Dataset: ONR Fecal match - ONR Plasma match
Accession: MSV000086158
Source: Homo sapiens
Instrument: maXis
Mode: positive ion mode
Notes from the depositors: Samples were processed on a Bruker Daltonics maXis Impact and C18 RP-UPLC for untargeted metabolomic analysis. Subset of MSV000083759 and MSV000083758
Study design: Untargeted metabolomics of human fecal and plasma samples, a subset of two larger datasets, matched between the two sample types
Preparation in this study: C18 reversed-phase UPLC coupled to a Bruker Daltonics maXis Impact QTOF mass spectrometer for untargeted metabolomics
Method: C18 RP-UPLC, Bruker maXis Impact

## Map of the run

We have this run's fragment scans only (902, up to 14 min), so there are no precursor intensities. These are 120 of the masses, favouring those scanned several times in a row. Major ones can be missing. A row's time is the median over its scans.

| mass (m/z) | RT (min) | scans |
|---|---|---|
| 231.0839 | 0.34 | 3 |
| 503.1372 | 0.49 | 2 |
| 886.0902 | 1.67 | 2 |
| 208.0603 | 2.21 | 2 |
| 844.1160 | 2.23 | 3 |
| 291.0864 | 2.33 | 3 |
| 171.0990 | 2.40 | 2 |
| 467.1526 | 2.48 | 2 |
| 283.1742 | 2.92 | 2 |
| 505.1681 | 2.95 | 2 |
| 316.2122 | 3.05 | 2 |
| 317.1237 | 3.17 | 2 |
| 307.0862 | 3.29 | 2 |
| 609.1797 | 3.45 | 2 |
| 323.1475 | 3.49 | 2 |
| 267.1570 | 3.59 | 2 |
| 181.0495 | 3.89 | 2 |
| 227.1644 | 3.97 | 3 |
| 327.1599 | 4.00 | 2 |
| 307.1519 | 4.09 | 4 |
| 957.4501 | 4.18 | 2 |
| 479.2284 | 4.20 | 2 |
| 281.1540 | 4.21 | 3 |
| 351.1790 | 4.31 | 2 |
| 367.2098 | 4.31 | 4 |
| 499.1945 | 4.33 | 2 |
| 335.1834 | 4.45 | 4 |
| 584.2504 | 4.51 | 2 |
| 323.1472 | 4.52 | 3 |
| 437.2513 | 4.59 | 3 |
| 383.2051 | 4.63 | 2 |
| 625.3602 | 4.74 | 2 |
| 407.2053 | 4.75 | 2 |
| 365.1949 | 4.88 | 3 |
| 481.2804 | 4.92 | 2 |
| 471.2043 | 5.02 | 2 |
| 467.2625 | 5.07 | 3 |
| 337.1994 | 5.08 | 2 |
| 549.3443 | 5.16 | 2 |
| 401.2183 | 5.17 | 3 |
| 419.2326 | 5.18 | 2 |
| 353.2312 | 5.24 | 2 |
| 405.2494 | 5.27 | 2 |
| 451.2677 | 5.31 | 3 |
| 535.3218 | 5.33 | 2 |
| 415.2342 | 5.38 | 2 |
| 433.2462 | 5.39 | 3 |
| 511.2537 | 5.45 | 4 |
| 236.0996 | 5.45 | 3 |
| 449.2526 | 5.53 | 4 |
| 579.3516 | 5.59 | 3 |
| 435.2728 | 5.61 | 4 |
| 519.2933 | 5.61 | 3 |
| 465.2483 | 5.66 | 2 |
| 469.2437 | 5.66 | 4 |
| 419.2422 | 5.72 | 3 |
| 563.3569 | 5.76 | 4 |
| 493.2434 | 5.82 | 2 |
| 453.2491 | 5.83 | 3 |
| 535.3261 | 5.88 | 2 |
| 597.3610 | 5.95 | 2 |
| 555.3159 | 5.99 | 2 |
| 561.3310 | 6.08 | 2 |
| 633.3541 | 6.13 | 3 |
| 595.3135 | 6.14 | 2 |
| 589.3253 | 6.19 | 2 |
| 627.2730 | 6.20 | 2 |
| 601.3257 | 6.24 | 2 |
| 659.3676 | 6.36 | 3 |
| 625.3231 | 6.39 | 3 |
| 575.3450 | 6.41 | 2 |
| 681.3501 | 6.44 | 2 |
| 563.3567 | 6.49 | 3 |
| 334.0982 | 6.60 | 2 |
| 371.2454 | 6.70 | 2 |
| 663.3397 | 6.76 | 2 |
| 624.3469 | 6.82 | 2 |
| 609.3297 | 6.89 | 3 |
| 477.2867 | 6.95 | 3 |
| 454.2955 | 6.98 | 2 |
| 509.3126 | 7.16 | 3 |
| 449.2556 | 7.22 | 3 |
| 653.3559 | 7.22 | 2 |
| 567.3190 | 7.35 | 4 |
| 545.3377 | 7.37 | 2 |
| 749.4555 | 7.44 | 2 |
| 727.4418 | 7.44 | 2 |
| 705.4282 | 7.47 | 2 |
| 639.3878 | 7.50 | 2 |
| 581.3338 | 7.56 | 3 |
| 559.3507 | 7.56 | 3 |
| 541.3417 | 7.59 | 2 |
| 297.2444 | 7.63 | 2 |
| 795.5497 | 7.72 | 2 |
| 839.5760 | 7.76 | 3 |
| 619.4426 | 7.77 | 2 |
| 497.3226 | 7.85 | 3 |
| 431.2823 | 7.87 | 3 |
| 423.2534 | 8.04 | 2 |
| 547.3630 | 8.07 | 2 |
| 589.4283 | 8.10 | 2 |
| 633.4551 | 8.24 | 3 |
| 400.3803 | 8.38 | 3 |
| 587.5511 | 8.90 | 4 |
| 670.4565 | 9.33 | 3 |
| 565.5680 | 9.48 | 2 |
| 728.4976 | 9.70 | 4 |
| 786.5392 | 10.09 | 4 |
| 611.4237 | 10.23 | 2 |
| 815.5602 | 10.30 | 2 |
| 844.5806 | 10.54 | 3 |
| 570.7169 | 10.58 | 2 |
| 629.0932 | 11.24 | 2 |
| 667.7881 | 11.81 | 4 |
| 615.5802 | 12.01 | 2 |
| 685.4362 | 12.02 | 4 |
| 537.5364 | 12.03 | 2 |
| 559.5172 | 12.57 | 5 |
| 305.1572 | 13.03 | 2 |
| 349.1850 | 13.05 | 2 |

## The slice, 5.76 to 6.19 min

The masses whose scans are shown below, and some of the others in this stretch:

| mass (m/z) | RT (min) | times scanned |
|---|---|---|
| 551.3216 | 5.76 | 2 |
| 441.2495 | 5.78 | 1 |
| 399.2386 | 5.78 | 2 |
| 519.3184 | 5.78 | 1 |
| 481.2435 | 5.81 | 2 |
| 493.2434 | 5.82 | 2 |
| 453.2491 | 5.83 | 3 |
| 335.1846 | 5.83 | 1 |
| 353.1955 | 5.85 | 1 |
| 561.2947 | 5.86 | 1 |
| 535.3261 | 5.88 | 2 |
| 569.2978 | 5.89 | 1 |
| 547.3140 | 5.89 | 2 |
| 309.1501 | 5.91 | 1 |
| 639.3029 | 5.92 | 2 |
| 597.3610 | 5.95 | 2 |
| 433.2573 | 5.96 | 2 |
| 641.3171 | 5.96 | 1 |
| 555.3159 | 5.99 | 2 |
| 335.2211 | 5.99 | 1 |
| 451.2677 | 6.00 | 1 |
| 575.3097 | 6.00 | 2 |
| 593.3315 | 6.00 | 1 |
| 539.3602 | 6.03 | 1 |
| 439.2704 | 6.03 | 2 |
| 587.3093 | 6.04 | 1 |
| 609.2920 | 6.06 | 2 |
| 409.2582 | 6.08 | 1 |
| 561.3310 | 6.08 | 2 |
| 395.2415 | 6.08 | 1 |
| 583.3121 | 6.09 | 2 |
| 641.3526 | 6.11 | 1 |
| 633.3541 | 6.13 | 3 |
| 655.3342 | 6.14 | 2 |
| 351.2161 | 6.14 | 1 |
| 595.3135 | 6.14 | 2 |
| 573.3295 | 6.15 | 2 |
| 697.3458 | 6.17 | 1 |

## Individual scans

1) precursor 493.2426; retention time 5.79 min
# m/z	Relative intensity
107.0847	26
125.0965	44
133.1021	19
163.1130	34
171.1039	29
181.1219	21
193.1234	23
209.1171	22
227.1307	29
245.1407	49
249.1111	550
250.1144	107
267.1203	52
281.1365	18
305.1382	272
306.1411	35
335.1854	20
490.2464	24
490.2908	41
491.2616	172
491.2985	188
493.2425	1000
Ion C24H38NaO9+, likely [M+Na]+ of C24H38O9; structure open. Estimated probability 0.82.
Annotated peaks: 493.2425: precursor; 305.1382: C17H21O5+; 209.1171: C12H17O3+; 193.1234: C12H17O2+; 125.0965: C8H13O+; 107.0847: C8H11+

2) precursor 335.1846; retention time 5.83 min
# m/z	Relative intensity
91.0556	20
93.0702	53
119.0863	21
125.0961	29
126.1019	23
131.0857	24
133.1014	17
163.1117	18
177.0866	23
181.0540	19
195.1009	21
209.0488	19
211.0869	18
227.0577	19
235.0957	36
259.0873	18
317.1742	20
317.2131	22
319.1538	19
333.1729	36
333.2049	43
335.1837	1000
Tentative composition C19H27O5+. The call may need more than this one scan.

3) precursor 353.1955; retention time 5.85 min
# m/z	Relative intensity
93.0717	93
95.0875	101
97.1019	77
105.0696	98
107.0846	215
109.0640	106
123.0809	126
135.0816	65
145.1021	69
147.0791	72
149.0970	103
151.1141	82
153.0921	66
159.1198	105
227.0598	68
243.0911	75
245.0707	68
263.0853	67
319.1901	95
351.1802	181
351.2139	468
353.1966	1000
Low-mass fragments fit 153.0921 C9H13O2+, 149.0970 C10H13O+, 145.1021 C11H13+, 105.0696 C8H9+, 97.1019 C7H13+.

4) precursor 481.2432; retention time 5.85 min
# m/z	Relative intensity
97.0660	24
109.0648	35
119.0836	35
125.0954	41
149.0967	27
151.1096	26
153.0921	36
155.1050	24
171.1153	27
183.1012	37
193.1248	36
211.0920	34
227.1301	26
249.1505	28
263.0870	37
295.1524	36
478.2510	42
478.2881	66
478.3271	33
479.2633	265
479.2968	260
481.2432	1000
Tentative composition C25H37O9+. Another ion of the same compound would help confirm this.

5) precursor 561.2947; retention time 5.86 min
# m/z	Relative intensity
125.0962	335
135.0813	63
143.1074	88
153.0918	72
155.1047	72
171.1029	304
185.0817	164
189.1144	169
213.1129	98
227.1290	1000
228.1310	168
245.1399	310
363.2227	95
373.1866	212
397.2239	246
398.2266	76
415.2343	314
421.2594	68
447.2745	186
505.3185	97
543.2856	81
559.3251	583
Neutral losses: C6H10O4 to 415.2343. Low-mass fragments fit 143.1074 C8H15O2+, 135.0813 C9H11O+.

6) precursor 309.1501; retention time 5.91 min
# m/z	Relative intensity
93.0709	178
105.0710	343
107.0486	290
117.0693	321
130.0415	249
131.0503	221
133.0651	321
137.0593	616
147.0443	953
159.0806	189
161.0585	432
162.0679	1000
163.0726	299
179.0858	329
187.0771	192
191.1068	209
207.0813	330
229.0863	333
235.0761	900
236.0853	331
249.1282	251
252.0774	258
Tentative composition C20H21O3+. Estimated probability 0.81.
Annotated peaks: 249.1282: C18H17O+; 235.0761: C16H11O2+; 229.0863: C14H13O3+; 207.0813: C15H11O+; 191.1068: C12H15O2+; 179.0858: C14H11+; 161.0585: C10H9O2+; 159.0806: C11H11O+; 147.0443: C9H7O2+; 137.0593: C8H9O2+; 133.0651: C9H9O+; 131.0503: C9H7O+; 117.0693: C9H9+; 107.0486: C7H7O+; 105.0710: C8H9+; 93.0709: C7H9+

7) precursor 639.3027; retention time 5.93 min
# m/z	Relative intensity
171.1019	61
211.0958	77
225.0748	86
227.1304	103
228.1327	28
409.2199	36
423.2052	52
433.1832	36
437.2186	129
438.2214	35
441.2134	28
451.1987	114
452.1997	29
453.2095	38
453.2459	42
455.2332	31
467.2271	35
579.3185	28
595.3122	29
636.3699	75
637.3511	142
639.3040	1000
Neutral losses: CO2 to 595.3122.

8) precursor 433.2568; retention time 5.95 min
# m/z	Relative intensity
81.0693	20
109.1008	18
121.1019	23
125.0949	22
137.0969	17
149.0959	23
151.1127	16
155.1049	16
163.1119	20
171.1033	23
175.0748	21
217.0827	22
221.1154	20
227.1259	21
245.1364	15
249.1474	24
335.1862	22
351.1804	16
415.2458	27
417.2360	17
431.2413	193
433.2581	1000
Tentative composition C25H37O6+. This scan alone may not settle the call. Estimated probability 0.84.
Annotated peaks: 433.2581: precursor; 415.2458: C25H35O5+; 351.1804: C19H27O6+; 335.1862: C19H27O5+; 249.1474: C15H21O3+; 245.1364: C12H21O5+; 227.1259: C12H19O4+; 221.1154: C13H17O3+; 175.0748: C11H11O2+; 163.1119: C11H15O+; 151.1127: C10H15O+; 149.0959: C10H13O+; 137.0969: C9H13O+; 125.0949: C8H13O+; 121.1019: C9H13+; 109.1008: C8H13+; 81.0693: C6H9+

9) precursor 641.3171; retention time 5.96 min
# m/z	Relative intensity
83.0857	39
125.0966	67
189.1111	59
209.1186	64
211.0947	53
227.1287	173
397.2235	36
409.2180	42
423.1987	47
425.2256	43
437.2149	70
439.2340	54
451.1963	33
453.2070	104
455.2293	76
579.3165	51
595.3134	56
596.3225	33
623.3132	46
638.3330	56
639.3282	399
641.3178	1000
Neutral losses: CH2O2 to 595.3134. Low-mass fragments fit 83.0857 C6H11+.

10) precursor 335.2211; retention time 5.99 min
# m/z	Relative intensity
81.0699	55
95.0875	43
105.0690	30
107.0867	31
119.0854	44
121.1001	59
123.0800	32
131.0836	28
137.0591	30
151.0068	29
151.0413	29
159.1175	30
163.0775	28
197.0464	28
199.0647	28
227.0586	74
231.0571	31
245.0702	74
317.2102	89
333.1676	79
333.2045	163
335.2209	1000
Ion C20H31O4+, likely [M+H]+ of C20H30O4; structure open.

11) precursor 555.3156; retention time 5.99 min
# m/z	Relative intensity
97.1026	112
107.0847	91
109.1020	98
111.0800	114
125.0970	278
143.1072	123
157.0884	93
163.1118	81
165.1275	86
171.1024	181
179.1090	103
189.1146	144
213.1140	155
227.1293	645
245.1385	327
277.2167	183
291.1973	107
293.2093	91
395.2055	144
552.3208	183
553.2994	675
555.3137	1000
Low-mass fragments fit 143.1072 C8H15O2+, 125.0970 C8H13O+, 109.1020 C8H13+.

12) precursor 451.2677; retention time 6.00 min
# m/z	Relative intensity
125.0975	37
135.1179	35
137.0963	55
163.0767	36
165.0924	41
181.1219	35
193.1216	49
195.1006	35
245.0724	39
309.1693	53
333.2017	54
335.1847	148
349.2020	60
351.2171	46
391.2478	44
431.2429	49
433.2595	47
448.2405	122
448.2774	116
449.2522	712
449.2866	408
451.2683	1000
Tentative composition C25H39O7+. Another ion of the same compound would help confirm this.

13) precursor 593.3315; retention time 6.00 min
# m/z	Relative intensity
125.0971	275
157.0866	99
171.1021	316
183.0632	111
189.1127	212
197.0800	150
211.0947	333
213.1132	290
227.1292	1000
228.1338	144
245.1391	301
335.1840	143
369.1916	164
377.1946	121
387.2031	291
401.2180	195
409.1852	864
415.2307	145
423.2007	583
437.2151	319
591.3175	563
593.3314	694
Low-mass fragments fit 125.0971 C8H13O+. Tentative formulas, best first: C32H49O10+ 0.27.

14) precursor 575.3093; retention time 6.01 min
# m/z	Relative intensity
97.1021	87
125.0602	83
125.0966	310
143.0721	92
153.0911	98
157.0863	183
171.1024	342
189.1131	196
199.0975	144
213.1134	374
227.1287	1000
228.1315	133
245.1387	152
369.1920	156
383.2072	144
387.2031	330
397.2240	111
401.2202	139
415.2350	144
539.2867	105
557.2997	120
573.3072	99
Tentative composition C28H47O12+.
Annotated peaks: 539.2867: C28H43O10+; 415.2350: C21H35O8+; 397.2240: C21H33O7+; 387.2031: C19H31O8+; 383.2072: C20H31O7+; 369.1920: C19H29O7+; 245.1387: C12H21O5+; 227.1287: C12H19O4+; 213.1134: C11H17O4+; 199.0975: C10H15O4+; 189.1131: C9H17O4+; 171.1024: C9H15O3+; 157.0863: C8H13O3+; 153.0911: C9H13O2+; 125.0966: C8H13O+; 125.0602: C7H9O2+; 97.1021: C7H13+

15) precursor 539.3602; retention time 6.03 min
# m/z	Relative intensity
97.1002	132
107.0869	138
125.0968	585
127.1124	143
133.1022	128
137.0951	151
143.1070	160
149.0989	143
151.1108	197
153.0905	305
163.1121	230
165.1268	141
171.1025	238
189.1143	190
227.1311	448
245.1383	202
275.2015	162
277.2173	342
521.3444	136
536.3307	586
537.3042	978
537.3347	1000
Low-mass fragments fit 133.1022 C10H13+, 127.1124 C8H15O+, 125.0968 C8H13O+, 97.1002 C7H13+.

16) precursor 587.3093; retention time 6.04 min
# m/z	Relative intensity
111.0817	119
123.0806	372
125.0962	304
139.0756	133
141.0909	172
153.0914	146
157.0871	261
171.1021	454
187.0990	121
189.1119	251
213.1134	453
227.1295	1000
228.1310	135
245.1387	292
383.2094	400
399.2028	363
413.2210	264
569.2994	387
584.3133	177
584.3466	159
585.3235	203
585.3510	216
Neutral losses: H2O to 569.2994. Tentative formulas, best first: C33H44N2NaO6+ 0.24; C35H43N2O6+ 0.13.

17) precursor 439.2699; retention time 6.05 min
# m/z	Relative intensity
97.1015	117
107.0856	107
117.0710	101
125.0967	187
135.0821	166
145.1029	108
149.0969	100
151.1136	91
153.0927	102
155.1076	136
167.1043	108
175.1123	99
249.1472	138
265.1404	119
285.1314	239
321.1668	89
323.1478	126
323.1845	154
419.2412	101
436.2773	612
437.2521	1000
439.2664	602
Low-mass fragments fit 155.1076 C9H15O2+, 149.0969 C10H13O+, 125.0967 C8H13O+, 107.0856 C8H11+, 97.1015 C7H13+.

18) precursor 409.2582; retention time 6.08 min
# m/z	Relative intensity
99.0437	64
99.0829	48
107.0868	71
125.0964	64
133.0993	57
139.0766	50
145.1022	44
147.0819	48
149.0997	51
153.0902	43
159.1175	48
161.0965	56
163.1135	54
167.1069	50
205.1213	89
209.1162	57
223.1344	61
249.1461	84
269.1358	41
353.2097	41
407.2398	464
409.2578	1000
Tentative composition C23H37O6+.

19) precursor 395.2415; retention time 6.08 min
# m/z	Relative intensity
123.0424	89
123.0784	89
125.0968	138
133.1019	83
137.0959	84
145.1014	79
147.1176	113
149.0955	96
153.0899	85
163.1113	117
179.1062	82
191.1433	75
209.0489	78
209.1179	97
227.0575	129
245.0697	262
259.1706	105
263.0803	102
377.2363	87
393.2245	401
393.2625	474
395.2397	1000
Tentative composition C22H35O6+.

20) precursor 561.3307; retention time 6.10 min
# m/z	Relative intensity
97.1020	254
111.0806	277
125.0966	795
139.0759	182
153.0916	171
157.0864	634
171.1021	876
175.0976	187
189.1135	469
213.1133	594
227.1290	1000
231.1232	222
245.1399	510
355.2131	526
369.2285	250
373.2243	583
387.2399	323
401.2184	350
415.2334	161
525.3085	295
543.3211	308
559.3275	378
Tentative composition C28H49O11+.
Annotated peaks: 525.3085: C28H45O9+; 415.2334: C21H35O8+; 401.2184: C20H33O8+; 387.2399: C20H35O7+; 373.2243: C19H33O7+; 369.2285: C20H33O6+; 355.2131: C19H31O6+; 245.1399: C12H21O5+; 231.1232: C11H19O5+; 227.1290: C12H19O4+; 213.1133: C11H17O4+; 175.0976: C8H15O4+; 171.1021: C9H15O3+; 157.0864: C8H13O3+; 153.0916: C9H13O2+; 139.0759: C8H11O2+; 125.0966: C8H13O+; 111.0806: C7H11O+; 97.1020: C7H13+

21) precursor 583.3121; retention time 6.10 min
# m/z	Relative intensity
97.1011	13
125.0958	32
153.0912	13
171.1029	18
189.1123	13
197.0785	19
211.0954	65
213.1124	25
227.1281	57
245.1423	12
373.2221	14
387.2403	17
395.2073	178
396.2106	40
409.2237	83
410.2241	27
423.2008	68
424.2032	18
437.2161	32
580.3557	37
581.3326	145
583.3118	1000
Tentative composition C28H48NaO11+.
Annotated peaks: 583.3118: precursor; 437.2161: C21H34NaO8+; 423.2008: C20H32NaO8+; 409.2237: C22H33O7+; 395.2073: C21H31O7+; 387.2403: C20H35O7+; 227.1281: C12H19O4+; 213.1124: C11H17O4+; 197.0785: C8H14NaO4+; 189.1123: C9H17O4+; 153.0912: C9H13O2+; 125.0958: C8H13O+; 97.1011: C7H13+

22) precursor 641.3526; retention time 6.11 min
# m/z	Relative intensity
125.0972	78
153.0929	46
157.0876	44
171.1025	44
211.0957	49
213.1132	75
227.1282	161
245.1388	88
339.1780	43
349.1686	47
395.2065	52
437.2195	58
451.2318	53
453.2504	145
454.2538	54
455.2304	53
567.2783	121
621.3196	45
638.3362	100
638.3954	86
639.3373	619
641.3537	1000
Low-mass fragments fit 125.0972 C8H13O+.

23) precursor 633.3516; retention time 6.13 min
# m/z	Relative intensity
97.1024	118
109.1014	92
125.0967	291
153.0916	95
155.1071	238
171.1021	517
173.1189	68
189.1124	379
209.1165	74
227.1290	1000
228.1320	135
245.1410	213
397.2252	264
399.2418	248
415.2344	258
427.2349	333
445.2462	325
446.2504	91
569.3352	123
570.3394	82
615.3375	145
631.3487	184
Tentative composition C31H53O13+.
Annotated peaks: 615.3375: C31H51O12+; 569.3352: C30H49O10+; 445.2462: C22H37O9+; 427.2349: C22H35O8+; 415.2344: C21H35O8+; 227.1290: C12H19O4+; 209.1165: C12H17O3+; 189.1124: C9H17O4+; 171.1021: C9H15O3+; 155.1071: C9H15O2+; 153.0916: C9H13O2+; 125.0967: C8H13O+; 109.1014: C8H13+; 97.1024: C7H13+

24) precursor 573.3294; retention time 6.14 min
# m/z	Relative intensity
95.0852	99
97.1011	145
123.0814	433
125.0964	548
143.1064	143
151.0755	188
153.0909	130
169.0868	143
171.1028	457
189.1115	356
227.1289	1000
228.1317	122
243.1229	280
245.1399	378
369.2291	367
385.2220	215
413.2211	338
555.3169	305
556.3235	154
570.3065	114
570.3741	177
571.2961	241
Neutral losses: H2O to 555.3169. Low-mass fragments fit 123.0814 C8H11O+, 97.1011 C7H13+, 95.0852 C7H11+. Tentative formulas, best first: C26H53O11S+ 0.14; C33H46N2NaO5+ 0.09.

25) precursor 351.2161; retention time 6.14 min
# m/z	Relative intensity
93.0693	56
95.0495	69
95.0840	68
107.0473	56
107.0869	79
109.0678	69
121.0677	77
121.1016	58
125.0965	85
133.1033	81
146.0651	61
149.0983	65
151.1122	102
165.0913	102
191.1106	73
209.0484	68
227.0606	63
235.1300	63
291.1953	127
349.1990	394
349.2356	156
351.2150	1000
Ion C20H31O5+, likely [M+H]+ of C20H30O5; structure open.

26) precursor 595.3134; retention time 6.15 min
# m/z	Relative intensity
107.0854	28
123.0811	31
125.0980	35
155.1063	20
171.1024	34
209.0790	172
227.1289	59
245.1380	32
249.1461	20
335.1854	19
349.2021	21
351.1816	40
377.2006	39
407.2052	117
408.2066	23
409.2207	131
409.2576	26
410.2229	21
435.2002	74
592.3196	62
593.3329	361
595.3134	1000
Low-mass fragments fit 123.0811 C8H11O+, 107.0854 C8H11+.

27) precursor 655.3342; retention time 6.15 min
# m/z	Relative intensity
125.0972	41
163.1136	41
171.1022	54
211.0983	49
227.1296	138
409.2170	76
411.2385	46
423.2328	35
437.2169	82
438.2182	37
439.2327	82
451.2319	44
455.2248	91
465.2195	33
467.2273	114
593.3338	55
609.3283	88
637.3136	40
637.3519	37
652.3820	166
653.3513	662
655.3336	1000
Tentative composition C31H52NaO13+.

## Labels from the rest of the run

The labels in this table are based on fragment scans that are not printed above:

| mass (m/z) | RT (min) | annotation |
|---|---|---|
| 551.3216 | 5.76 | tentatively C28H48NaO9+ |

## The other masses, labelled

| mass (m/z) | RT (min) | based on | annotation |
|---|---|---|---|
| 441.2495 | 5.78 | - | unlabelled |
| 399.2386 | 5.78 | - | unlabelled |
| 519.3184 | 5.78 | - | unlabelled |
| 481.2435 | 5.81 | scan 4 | tentatively C25H37O9+ |
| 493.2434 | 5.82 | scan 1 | probably C24H38O9 [M+Na]+ |
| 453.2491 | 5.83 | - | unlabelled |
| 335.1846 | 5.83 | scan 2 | tentatively C19H27O5+ |
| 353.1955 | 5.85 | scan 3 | unlabelled |
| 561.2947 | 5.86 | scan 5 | unlabelled |
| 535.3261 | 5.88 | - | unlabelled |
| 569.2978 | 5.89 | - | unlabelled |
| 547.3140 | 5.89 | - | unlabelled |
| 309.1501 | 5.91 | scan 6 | tentatively C20H21O3+ |
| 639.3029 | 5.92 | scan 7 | unlabelled |
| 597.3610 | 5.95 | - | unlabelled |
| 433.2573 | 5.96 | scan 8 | tentatively C25H37O6+ |
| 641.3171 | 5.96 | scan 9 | unlabelled |
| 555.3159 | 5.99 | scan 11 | unlabelled |
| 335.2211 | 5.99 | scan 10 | probably C20H30O4 [M+H]+ |
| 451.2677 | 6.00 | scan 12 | tentatively C25H39O7+ |
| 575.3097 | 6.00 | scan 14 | tentatively C28H47O12+ |
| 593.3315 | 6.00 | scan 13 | unlabelled |
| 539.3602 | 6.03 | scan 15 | unlabelled |
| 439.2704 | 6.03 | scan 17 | unlabelled |
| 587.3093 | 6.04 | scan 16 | unlabelled |
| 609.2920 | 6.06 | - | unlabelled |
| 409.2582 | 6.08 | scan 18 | tentatively C23H37O6+ |
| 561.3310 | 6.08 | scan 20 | tentatively C28H49O11+ |
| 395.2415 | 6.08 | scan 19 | tentatively C22H35O6+ |
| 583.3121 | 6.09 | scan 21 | tentatively C28H48NaO11+ |
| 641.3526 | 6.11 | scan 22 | unlabelled |
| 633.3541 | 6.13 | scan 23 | tentatively C31H53O13+ |
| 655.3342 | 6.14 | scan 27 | tentatively C31H52NaO13+ |
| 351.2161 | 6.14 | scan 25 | probably C20H30O5 [M+H]+ |
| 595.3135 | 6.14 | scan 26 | unlabelled |
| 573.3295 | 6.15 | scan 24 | unlabelled |
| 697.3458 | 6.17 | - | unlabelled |